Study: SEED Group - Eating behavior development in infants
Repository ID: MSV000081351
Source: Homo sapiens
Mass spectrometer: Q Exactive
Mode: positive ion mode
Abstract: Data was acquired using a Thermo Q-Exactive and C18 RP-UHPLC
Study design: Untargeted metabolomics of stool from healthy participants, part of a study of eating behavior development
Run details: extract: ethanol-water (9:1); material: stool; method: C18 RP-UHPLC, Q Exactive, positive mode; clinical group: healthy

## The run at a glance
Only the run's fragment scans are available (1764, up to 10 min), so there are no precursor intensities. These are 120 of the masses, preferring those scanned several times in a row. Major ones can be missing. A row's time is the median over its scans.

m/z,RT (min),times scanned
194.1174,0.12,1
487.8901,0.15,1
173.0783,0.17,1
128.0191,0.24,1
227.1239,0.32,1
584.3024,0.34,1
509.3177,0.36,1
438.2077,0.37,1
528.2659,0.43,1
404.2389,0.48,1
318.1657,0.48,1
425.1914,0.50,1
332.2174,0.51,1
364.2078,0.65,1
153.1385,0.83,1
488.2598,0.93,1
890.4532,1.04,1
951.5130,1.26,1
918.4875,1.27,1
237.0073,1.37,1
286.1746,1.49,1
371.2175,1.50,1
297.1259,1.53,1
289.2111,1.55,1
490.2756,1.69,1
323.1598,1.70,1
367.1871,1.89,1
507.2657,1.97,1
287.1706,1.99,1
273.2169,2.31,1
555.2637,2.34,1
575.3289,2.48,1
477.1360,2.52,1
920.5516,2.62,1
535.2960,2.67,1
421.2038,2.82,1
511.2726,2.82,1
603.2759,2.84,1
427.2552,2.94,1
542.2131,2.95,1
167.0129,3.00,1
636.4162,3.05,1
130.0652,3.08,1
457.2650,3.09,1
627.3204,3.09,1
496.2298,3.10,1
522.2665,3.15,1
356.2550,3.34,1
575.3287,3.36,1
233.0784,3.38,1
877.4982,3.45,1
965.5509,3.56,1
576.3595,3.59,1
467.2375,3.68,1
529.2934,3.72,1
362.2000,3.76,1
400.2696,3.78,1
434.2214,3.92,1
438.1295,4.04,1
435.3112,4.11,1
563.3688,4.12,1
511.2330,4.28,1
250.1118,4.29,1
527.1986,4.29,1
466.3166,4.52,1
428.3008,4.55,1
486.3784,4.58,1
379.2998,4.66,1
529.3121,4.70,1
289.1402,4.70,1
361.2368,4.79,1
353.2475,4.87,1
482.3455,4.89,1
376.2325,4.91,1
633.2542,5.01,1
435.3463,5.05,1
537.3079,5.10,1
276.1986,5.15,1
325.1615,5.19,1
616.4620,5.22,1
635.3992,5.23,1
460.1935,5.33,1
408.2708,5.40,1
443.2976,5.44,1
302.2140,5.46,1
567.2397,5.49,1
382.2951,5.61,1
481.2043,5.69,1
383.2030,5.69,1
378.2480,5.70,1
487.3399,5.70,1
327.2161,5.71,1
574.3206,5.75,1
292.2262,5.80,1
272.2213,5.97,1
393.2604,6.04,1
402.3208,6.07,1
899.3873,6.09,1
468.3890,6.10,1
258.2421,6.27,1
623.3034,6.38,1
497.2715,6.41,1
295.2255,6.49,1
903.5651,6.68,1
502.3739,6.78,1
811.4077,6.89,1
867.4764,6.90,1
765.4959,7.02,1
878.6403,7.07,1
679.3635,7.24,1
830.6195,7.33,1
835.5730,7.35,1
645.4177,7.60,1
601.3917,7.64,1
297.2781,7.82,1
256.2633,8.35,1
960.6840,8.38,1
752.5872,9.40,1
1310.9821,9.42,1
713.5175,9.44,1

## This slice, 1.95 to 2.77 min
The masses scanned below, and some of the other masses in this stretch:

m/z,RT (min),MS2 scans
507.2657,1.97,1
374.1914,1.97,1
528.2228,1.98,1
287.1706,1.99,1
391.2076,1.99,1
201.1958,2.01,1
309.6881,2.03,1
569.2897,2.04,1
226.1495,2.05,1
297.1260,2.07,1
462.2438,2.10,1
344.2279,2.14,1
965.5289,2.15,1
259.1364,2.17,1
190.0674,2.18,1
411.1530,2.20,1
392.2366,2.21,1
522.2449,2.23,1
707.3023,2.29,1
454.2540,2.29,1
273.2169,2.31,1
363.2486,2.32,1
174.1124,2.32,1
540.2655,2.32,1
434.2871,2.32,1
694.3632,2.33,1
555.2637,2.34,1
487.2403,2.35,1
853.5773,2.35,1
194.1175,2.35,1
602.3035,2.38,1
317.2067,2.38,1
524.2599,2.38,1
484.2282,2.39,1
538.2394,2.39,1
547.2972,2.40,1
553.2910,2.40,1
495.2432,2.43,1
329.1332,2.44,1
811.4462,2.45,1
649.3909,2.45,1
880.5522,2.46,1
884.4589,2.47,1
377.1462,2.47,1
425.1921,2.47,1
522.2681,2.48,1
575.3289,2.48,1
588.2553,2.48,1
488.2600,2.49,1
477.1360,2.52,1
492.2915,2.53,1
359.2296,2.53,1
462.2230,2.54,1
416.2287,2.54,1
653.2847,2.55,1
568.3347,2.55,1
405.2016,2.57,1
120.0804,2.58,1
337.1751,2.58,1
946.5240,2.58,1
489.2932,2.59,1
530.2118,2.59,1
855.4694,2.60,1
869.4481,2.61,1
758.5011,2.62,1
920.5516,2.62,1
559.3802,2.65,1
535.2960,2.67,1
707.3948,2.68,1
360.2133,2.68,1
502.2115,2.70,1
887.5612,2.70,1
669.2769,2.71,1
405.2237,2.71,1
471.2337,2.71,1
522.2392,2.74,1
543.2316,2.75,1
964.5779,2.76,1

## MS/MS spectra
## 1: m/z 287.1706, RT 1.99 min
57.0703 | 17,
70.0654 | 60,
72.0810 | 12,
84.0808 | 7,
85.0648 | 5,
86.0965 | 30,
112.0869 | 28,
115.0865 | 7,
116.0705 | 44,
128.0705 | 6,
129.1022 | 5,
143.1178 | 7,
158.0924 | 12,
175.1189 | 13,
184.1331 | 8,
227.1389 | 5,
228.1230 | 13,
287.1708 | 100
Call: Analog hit: Arg-C5:0 | CCCCC(=O)NC(CCCNC(=N)N)C(=O)O | [M+H]+ | delta +27.9949 | +CO. Formula C12H22N4O4, [M+H]+. The formula is firmer than the structure.
Annotated peaks:
57.0703: C4H9+
70.0654: C4H8N+
72.0810: C4H10N+
84.0808: C5H10N+
85.0648: C5H9O+
112.0869: C5H10N3+ (loss of C7H13NO4)
115.0865: C5H11N2O+ (loss of C7H12N2O3)
116.0705: C5H10NO2+ (loss of C7H13N3O2)
158.0924: C6H12N3O2+ (loss of C6H11NO2)
175.1189: C6H15N4O2+ (loss of C6H8O2)
184.1331: C10H18NO2+ (loss of C2H5N3O2)
227.1389: C11H19N2O3+ (loss of CH4N2O)
228.1230: C11H18NO4+ (loss of CH5N3)
287.1708: C12H23N4O4+ (precursor)

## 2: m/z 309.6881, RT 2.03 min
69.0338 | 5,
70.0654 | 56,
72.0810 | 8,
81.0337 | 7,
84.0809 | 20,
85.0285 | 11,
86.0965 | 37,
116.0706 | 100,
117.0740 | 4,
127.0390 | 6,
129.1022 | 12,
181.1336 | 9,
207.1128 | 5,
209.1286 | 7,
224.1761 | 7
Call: Fragments with one fitting formula: 86.0965 C5H12N+, 85.0285 C4H5O2+, 84.0809 C5H10N+, 81.0337 C5H5O+, 72.0810 C4H10N+, 70.0654 C4H8N+, 69.0338 C4H5O+. Formula: undetermined. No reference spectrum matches.

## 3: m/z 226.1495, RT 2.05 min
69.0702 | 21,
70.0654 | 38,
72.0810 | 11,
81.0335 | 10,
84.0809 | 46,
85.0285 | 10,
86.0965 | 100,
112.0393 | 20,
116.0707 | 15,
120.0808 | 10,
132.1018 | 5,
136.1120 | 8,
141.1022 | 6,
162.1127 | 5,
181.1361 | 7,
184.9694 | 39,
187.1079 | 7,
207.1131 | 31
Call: Formula: undetermined. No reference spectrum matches.

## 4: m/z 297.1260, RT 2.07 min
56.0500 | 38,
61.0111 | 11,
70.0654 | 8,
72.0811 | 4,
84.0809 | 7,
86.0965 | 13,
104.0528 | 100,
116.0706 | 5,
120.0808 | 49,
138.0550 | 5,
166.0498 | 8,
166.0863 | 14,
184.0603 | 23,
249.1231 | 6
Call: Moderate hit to H-Met-Phe-OH, CSCCC(N)C(=O)NC(Cc1ccccc1)C(=O)O; C14H20N2O3S as [M+H]+. The formula is firmer than the structure. (Organic acids and derivatives / Carboxylic acids and derivatives).
Annotated peaks:
56.0500: C3H6N+
61.0111: C2H5S+
70.0654: C4H8N+
72.0811: C4H10N+
84.0809: C5H10N+
86.0965: C5H12N+
104.0528: C4H10NS+ (loss of C10H11NO3)
116.0706: C5H10NO2+ (loss of C9H11NOS)
120.0808: C8H10N+ (loss of C6H11NO3S)
166.0863: C9H12NO2+ (loss of C5H9NOS)
249.1231: C13H17N2O3+ (loss of CH4S)

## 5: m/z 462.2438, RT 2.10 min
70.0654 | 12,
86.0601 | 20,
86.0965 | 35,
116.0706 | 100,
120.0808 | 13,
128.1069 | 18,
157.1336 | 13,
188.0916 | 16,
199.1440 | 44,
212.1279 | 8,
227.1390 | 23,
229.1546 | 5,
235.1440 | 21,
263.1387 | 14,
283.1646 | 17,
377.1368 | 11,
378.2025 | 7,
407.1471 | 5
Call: Ion C20H36N3O9+, likely [M+H]+ of C20H35N3O9; structure open. (p = 0.96). Class: Carboxylic acids and derivatives.
Annotated peaks:
70.0654: C4H8N+
86.0601: C4H8NO+
86.0965: C5H12N+
116.0706: C5H10NO2+
120.0808: C8H10N+
128.1069: C7H14NO+
157.1336: C8H17N2O+
188.0916: C8H14NO4+
199.1440: C10H19N2O2+
212.1279: C11H18NO3+
227.1390: C11H19N2O3+
229.1546: C11H21N2O3+
235.1440: C13H19N2O2+
283.1646: C14H23N2O4+ (loss of C6H13NO5)
378.2025: C19H28N3O5+

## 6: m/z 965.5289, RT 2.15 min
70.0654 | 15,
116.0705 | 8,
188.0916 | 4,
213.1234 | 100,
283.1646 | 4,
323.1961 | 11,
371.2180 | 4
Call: Fragments with one fitting formula: 116.0705 C5H10NO2+, 70.0654 C4H8N+. Formula: undetermined. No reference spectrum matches.

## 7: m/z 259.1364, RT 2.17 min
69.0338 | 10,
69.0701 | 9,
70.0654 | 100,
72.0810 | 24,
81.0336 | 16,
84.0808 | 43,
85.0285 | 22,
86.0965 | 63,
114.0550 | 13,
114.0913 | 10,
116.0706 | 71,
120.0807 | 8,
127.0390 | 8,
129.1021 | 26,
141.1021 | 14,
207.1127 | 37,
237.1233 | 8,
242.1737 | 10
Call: Fragments with one fitting formula: 116.0706 C5H10NO2+, 85.0285 C4H5O2+, 81.0336 C5H5O+, 72.0810 C4H10N+, 70.0654 C4H8N+, 69.0701 C5H9+, 69.0338 C4H5O+. Formula: undetermined. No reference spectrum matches.

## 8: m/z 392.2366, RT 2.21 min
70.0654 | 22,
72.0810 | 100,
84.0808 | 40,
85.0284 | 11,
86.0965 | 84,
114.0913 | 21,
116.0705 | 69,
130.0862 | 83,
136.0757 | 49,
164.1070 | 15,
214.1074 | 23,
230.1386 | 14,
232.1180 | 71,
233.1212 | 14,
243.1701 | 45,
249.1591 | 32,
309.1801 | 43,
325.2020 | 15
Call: Fragments with one fitting formula: 136.0757 C8H10NO+, 116.0705 C5H10NO2+, 86.0965 C5H12N+, 85.0284 C4H5O2+, 84.0808 C5H10N+, 72.0810 C4H10N+, 70.0654 C4H8N+. Formula: undetermined. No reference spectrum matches.

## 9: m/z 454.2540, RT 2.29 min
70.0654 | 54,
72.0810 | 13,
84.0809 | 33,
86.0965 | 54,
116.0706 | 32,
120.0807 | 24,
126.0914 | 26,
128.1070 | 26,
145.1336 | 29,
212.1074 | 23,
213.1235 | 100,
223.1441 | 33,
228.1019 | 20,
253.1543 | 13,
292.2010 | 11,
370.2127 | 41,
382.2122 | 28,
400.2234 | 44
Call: Best ion formula, uncertain: C22H36N3O7+. (p = 0.78).
Annotated peaks:
70.0654: C4H8N+
72.0810: C4H10N+
84.0809: C5H10N+
86.0965: C5H12N+
116.0706: C5H10NO2+
120.0807: C8H10N+
126.0914: C7H12NO+
128.1070: C7H14NO+
145.1336: C7H17N2O+
212.1074: C14H14NO+
213.1235: C10H17N2O3+
223.1441: C12H19N2O2+
228.1019: C14H14NO2+
253.1543: C13H21N2O3+
292.2010: C16H26N3O2+ (loss of C6H10O5)
370.2127: C21H28N3O3+
382.2122: C22H28N3O3+
400.2234: C22H30N3O4+ (loss of 3 H2O)

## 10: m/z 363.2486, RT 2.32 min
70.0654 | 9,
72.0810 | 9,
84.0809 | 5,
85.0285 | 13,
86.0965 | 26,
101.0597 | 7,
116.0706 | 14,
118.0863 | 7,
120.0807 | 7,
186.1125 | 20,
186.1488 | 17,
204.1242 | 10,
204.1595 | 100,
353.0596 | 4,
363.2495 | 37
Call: Best ion formula, uncertain: C17H35N2O6+. Another ion of the same compound would help confirm this. (p = 0.72).
Annotated peaks:
70.0654: C4H8N+
72.0810: C4H10N+
84.0809: C5H10N+
85.0285: C4H5O2+
86.0965: C5H12N+
101.0597: C5H9O2+
116.0706: C5H10NO2+
118.0863: C5H12NO2+
120.0807: C8H10N+
186.1125: C9H16NO3+ (loss of C8H19NO3)
186.1488: C10H20NO2+ (loss of C7H15NO4)
204.1242: C9H18NO4+ (loss of C8H17NO2)
204.1595: C10H22NO3+ (loss of C7H13NO3)
363.2495: C17H35N2O6+ (precursor)

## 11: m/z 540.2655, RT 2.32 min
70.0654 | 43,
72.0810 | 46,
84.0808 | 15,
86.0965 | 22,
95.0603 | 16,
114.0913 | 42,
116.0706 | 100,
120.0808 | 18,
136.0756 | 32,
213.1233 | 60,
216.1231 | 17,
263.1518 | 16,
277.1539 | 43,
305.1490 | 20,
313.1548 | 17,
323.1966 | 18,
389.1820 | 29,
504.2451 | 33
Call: Precursor loses 2 H2O to 504.2451. Fragments with one fitting formula: 120.0808 C8H10N+, 116.0706 C5H10NO2+, 95.0603 C5H7N2+, 86.0965 C5H12N+, 84.0808 C5H10N+, 72.0810 C4H10N+, 70.0654 C4H8N+. Candidate ion formulas, none certain: C24H38N5O9+ 0.24. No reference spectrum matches.

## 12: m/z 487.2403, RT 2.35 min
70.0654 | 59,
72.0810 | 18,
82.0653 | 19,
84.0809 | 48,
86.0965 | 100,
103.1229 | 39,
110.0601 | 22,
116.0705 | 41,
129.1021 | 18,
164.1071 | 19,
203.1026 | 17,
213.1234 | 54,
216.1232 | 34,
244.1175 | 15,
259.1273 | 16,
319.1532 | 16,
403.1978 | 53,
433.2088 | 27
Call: Precursor loses 3 H2O to 433.2088. Fragments with one fitting formula: 164.1071 C10H14NO+, 116.0705 C5H10NO2+, 110.0601 C6H8NO+, 103.1229 C5H15N2+, 86.0965 C5H12N+, 84.0809 C5H10N+, 82.0653 C5H8N+, 72.0810 C4H10N+, 70.0654 C4H8N+. Candidate ion formulas, none certain: C21H35N4O9+ 0.09. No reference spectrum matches.

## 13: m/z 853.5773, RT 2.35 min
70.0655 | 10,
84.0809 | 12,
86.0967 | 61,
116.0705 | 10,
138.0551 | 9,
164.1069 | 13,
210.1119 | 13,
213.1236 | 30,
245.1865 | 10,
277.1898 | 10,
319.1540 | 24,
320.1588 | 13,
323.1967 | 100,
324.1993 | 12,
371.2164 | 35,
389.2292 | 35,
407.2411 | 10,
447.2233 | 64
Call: Fragments with one fitting formula: 138.0551 C7H8NO2+, 116.0705 C5H10NO2+, 86.0967 C5H12N+, 84.0809 C5H10N+, 70.0655 C4H8N+. Formula: undetermined. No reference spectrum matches.

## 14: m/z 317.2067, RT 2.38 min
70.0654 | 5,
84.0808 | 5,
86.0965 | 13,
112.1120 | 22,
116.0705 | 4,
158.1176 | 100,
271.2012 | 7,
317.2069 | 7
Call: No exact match. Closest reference: Pro-ile, CCC(C)C(NC(=O)C1CCCN1)C(=O)O ([M+H]+ 229.1547), shifted by +88.0524 (+C4H8O2). So [M+H]+ of C15H28N2O5. The scaffold is a hypothesis.
Annotated peaks:
70.0654: C4H8N+
84.0808: C5H10N+
86.0965: C5H12N+
116.0705: C5H10NO2+
158.1176: C8H16NO2+ (loss of C7H13NO3)
271.2012: C14H27N2O3+ (loss of CH2O2)
317.2069: C15H29N2O5+ (precursor)

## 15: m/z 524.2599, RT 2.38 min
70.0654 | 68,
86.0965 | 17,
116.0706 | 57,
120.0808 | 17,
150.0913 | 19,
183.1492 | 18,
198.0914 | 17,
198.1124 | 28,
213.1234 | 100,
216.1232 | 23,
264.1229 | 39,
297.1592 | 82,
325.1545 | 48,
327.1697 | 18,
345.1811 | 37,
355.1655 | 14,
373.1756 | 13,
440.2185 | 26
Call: Ion C25H38N3O9+, likely [M+H]+ of C25H37N3O9; structure open. (p = 0.77).
Chance of each structure for C25H37N3O9 [M+H]+:
CC(C)C(NC(=O)C(Cc1ccccc1)NCC(=O)C(O)C(O)C(O)CO)C(=O)N1CCCC1C(=O)O (in silico) 0.15
something else 0.85
Annotated peaks:
70.0654: C4H8N+
86.0965: C5H12N+
116.0706: C5H10NO2+
120.0808: C8H10N+
150.0913: C9H12NO+
183.1492: C10H19N2O+
198.0914: C13H12NO+
198.1124: C10H16NO3+
213.1234: C10H17N2O3+
216.1232: C10H18NO4+
264.1229: C14H18NO4+
297.1592: C18H21N2O2+
327.1697: C19H23N2O3+ (loss of C6H15NO6)
345.1811: C19H25N2O4+ (loss of C6H13NO5)
373.1756: C20H25N2O5+ (loss of C5H13NO4)
440.2185: C24H30N3O5+

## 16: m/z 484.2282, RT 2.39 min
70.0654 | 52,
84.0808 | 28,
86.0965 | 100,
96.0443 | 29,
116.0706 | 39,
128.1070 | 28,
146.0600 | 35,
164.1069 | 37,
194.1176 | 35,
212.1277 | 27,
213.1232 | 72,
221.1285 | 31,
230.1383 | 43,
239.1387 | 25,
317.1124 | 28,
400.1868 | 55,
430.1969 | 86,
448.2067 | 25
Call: Ion C22H34N3O9+, likely [M+H]+ of C22H33N3O9; structure open. (p = 0.98).
Annotated peaks:
70.0654: C4H8N+
84.0808: C5H10N+
86.0965: C5H12N+
96.0443: C5H6NO+
116.0706: C5H10NO2+
128.1070: C7H14NO+
146.0600: C9H8NO+
164.1069: C10H14NO+
194.1176: C11H16NO2+
212.1277: C11H18NO3+
213.1232: C10H17N2O3+
221.1285: C12H17N2O2+
230.1383: C11H20NO4+
239.1387: C12H19N2O3+
400.1868: C21H26N3O5+
430.1969: C22H28N3O6+ (loss of 3 H2O)
448.2067: C22H30N3O7+ (loss of 2 H2O)

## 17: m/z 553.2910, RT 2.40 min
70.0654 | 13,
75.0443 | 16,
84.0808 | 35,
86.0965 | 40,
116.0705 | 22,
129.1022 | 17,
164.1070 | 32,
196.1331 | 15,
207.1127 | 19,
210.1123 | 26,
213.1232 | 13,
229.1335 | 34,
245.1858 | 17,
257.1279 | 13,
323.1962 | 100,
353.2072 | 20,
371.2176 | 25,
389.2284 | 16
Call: Fragments with one fitting formula: 116.0705 C5H10NO2+, 86.0965 C5H12N+, 84.0808 C5H10N+, 75.0443 C3H7O2+, 70.0654 C4H8N+. Candidate ion formulas, none certain: C31H41N2O7+ 0.11. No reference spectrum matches.

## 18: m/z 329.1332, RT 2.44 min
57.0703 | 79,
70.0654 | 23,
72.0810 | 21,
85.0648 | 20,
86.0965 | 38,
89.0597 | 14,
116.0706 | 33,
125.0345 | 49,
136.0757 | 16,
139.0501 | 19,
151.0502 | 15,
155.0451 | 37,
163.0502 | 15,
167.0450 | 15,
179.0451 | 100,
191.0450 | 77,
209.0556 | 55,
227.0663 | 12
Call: Ion C14H21N2O7+, likely [M+H]+ of C14H20N2O7; structure open. (p = 0.97).
Annotated peaks:
57.0703: C4H9+
70.0654: C4H8N+
72.0810: C4H10N+
85.0648: C5H9O+
86.0965: C5H12N+
89.0597: C4H9O2+
116.0706: C5H10NO2+
125.0345: C5H5N2O2+
136.0757: C8H10NO+ (loss of C6H11NO6)
139.0501: C6H7N2O2+ (loss of C8H14O5)
151.0502: C7H7N2O2+ (loss of C7H14O5)
155.0451: C6H7N2O3+ (loss of C8H14O4)
163.0502: C8H7N2O2+ (loss of C6H14O5)
167.0450: C7H7N2O3+ (loss of C7H14O4)
179.0451: C8H7N2O3+ (loss of C6H14O4)
209.0556: C9H9N2O4+ (loss of C5H12O3)
227.0663: C9H11N2O5+ (loss of C5H10O2)

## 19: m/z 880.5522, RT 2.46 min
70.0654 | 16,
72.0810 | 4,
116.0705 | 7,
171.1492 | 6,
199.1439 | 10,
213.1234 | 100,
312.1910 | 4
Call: Fragments with one fitting formula: 116.0705 C5H10NO2+, 70.0654 C4H8N+. Formula: undetermined. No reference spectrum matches.

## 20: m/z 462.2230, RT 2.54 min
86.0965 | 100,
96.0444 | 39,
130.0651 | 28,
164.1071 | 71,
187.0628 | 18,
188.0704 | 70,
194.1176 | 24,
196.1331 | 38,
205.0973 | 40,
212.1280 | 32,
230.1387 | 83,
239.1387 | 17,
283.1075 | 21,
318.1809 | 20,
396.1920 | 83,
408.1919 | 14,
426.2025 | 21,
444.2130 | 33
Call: The ion is C23H32N3O7+. (p = 0.97). Class: Carboxylic acids and derivatives.
Annotated peaks:
86.0965: C5H12N+
96.0444: C5H6NO+
130.0651: C9H8N+
164.1071: C10H14NO+
187.0628: C11H9NO2+•
188.0704: C11H10NO2+
194.1176: C11H16NO2+
196.1331: C11H18NO2+
205.0973: C11H13N2O2+
212.1280: C11H18NO3+
230.1387: C11H20NO4+
239.1387: C12H19N2O3+
283.1075: C16H15N2O3+ (loss of C7H17NO4)
318.1809: C17H24N3O3+ (loss of C6H8O4)
396.1920: C22H26N3O4+
408.1919: C23H26N3O4+ (loss of 3 H2O)
426.2025: C23H28N3O5+ (loss of 2 H2O)
444.2130: C23H30N3O6+ (loss of H2O)

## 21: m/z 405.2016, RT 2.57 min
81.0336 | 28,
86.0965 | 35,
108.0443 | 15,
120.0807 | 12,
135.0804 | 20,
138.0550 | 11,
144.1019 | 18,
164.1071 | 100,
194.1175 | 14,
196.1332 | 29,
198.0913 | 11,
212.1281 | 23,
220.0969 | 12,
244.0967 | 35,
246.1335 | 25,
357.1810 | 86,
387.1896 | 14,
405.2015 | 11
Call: The ion is C21H29N2O6+. (p = 0.98).
Annotated peaks:
81.0336: C5H5O+
86.0965: C5H12N+
108.0443: C6H6NO+
120.0807: C8H10N+
135.0804: C9H11O+
138.0550: C7H8NO2+
144.1019: C7H14NO2+
164.1071: C10H14NO+
194.1175: C11H16NO2+
196.1332: C11H18NO2+
198.0913: C13H12NO+
212.1281: C11H18NO3+ (loss of C10H11NO3)
220.0969: C12H14NO3+ (loss of C9H15NO3)
244.0967: C14H14NO3+ (loss of C7H15NO3)
246.1335: C11H20NO5+ (loss of C10H9NO)
357.1810: C20H25N2O4+ (loss of CH4O2)
387.1896: C21H27N2O5+ (loss of H2O)
405.2015: C21H29N2O6+ (precursor)

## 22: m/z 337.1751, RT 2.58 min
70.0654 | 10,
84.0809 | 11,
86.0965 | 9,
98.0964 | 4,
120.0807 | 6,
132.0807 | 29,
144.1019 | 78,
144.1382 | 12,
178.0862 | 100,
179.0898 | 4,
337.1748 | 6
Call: Level 3: related to the [M+H]+ ion of H-Leu-Phe-OH, CC(C)CC(N)C(=O)NC(Cc1ccccc1)C(=O)O, with +C2H2O2 (+58.0055 Da). Likely C17H24N2O5, observed as [M+H]+. The scaffold is a hypothesis.
Annotated peaks:
70.0654: C4H8N+
84.0809: C5H10N+
86.0965: C5H12N+
120.0807: C8H10N+
132.0807: C9H10N+
144.1019: C7H14NO2+ (loss of C10H11NO3)
178.0862: C10H12NO2+ (loss of C7H13NO3)
337.1748: C17H25N2O5+ (precursor)

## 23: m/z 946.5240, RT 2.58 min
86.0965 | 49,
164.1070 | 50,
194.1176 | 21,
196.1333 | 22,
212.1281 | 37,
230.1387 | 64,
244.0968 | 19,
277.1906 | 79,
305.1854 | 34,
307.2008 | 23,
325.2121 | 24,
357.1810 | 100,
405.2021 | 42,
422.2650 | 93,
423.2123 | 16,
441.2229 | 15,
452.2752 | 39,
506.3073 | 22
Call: Fragments with one fitting formula: 86.0965 C5H12N+. Formula: undetermined. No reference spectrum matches.

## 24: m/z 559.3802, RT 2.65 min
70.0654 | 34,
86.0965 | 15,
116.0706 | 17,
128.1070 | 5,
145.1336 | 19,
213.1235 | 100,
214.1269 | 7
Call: Fragments with one fitting formula: 145.1336 C7H17N2O+, 116.0706 C5H10NO2+, 86.0965 C5H12N+, 70.0654 C4H8N+. Candidate ion formulas, none certain: C26H51N6O7+ 0.36. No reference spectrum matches.

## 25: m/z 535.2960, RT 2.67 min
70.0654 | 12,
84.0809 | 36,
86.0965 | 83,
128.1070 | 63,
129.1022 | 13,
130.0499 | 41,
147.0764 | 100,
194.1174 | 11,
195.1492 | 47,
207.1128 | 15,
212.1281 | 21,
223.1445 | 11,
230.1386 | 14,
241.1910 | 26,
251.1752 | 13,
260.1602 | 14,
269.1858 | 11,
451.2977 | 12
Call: Ion C23H43N4O10+, likely [M+H]+ of C23H42N4O10; structure open. (p = 0.99). Class: Carboxylic acids and derivatives.
Annotated peaks:
70.0654: C4H8N+
84.0809: C5H10N+
86.0965: C5H12N+
128.1070: C7H14NO+
129.1022: C6H13N2O+
130.0499: C5H8NO3+
147.0764: C5H11N2O3+
194.1174: C11H16NO2+
195.1492: C11H19N2O+
207.1128: C11H15N2O2+
212.1281: C11H18NO3+
223.1445: C12H19N2O2+
230.1386: C11H20NO4+
241.1910: C13H25N2O2+
251.1752: C14H23N2O2+
260.1602: C11H22N3O4+
269.1858: C14H25N2O3+

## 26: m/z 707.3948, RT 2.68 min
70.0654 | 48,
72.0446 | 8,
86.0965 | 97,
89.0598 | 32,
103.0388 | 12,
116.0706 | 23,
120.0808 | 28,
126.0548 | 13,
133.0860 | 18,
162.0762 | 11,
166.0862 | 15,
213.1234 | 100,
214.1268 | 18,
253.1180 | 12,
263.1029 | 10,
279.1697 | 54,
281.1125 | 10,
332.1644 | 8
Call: Fragments with one fitting formula: 133.0860 C6H13O3+, 120.0808 C8H10N+, 116.0706 C5H10NO2+, 103.0388 C4H7O3+, 89.0598 C4H9O2+, 86.0965 C5H12N+, 72.0446 C3H6NO+, 70.0654 C4H8N+. Candidate ion formulas, none certain: C33H59N2O14+ 0.16. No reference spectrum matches.

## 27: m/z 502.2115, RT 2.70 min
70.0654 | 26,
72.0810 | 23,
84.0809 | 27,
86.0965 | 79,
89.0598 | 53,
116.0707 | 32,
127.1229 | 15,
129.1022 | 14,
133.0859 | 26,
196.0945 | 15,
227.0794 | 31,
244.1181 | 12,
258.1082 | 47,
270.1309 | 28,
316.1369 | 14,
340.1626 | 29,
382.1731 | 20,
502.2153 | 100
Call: Fragments with one fitting formula: 127.1229 C7H15N2+, 116.0707 C5H10NO2+, 89.0598 C4H9O2+, 86.0965 C5H12N+, 84.0809 C5H10N+, 72.0810 C4H10N+, 70.0654 C4H8N+. Formula: undetermined. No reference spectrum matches.

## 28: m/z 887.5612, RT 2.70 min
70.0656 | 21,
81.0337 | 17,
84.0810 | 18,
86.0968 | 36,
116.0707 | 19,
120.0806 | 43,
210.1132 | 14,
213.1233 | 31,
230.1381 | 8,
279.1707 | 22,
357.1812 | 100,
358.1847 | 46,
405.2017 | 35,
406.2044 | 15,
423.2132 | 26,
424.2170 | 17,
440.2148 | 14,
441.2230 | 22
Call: Fragments with one fitting formula: 120.0806 C8H10N+, 116.0707 C5H10NO2+, 86.0968 C5H12N+, 84.0810 C5H10N+, 81.0337 C5H5O+, 70.0656 C4H8N+. Formula: undetermined. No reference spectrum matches.

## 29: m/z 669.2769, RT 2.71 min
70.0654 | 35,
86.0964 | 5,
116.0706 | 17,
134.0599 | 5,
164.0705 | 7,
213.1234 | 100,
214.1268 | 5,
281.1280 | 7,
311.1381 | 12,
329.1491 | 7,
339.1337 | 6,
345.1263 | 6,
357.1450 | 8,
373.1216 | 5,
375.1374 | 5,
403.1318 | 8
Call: Level 4: C36H39F3N2O7 | [M+H]+.
Annotated peaks:
70.0654: C4H8N+
86.0964: C5H12N+
116.0706: C5H10NO2+
134.0599: C8H8NO+
164.0705: C9H10NO2+

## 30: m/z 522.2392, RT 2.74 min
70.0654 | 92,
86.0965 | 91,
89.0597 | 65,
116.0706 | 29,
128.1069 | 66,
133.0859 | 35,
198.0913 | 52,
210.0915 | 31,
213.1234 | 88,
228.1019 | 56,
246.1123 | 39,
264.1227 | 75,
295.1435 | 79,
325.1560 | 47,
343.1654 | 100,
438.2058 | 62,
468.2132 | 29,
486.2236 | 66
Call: Fragments with one fitting formula: 116.0706 C5H10NO2+, 89.0597 C4H9O2+, 86.0965 C5H12N+, 70.0654 C4H8N+. Formula: undetermined. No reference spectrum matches.

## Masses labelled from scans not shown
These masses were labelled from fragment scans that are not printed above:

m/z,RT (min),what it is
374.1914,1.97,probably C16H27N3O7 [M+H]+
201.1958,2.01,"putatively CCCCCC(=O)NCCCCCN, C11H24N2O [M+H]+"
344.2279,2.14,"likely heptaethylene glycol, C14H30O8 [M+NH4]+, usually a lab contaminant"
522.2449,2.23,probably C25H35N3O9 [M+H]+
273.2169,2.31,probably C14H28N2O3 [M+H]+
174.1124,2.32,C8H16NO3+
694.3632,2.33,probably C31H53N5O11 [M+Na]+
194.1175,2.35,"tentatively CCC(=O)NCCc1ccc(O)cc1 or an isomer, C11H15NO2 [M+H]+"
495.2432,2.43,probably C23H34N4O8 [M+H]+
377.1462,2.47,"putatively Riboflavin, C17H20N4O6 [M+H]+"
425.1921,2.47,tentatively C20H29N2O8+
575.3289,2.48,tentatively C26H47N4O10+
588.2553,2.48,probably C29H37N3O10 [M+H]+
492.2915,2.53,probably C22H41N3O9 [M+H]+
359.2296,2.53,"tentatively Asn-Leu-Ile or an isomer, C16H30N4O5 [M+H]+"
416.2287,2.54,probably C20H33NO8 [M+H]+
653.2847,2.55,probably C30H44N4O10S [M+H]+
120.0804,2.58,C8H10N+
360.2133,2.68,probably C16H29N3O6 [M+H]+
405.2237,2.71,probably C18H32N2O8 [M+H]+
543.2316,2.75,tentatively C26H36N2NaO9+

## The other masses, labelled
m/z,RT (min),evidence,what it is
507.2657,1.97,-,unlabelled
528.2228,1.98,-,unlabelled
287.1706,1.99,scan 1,probably C12H22N4O4 [M+H]+
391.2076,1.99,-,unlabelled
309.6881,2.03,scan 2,unlabelled
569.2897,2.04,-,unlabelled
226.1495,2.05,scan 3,unlabelled
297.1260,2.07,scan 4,"tentatively H-Met-Phe-OH or an isomer, C14H20N2O3S [M+H]+"
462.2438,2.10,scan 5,probably C20H35N3O9 [M+H]+
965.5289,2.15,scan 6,unlabelled
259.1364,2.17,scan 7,unlabelled
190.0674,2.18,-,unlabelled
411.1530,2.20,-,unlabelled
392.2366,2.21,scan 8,unlabelled
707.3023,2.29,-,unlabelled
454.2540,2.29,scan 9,tentatively C22H36N3O7+
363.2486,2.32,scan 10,tentatively C17H35N2O6+
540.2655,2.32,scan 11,unlabelled
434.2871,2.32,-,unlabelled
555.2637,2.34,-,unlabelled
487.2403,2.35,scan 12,unlabelled
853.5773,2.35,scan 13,unlabelled
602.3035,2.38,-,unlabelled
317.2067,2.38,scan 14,probably C15H28N2O5 [M+H]+
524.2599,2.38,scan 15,probably C25H37N3O9 [M+H]+
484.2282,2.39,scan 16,probably C22H33N3O9 [M+H]+
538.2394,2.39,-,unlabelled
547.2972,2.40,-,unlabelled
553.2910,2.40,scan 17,unlabelled
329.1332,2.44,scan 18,probably C14H20N2O7 [M+H]+
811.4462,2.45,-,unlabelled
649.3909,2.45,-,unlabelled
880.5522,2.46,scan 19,unlabelled
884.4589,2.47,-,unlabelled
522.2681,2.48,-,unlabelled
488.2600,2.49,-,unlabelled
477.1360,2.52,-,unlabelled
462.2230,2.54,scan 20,C23H32N3O7+
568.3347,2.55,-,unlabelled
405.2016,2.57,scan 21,C21H29N2O6+
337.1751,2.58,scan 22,probably C17H24N2O5 [M+H]+
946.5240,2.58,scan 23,unlabelled
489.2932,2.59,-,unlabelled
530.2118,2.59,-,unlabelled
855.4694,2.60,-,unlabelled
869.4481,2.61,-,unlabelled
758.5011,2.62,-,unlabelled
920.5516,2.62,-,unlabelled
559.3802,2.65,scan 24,unlabelled
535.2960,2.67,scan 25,probably C23H42N4O10 [M+H]+
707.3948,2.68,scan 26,unlabelled
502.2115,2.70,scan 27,unlabelled
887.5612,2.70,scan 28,unlabelled
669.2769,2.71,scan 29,probably C36H39F3N2O7 [M+H]+
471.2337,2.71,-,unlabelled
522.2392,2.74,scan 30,unlabelled
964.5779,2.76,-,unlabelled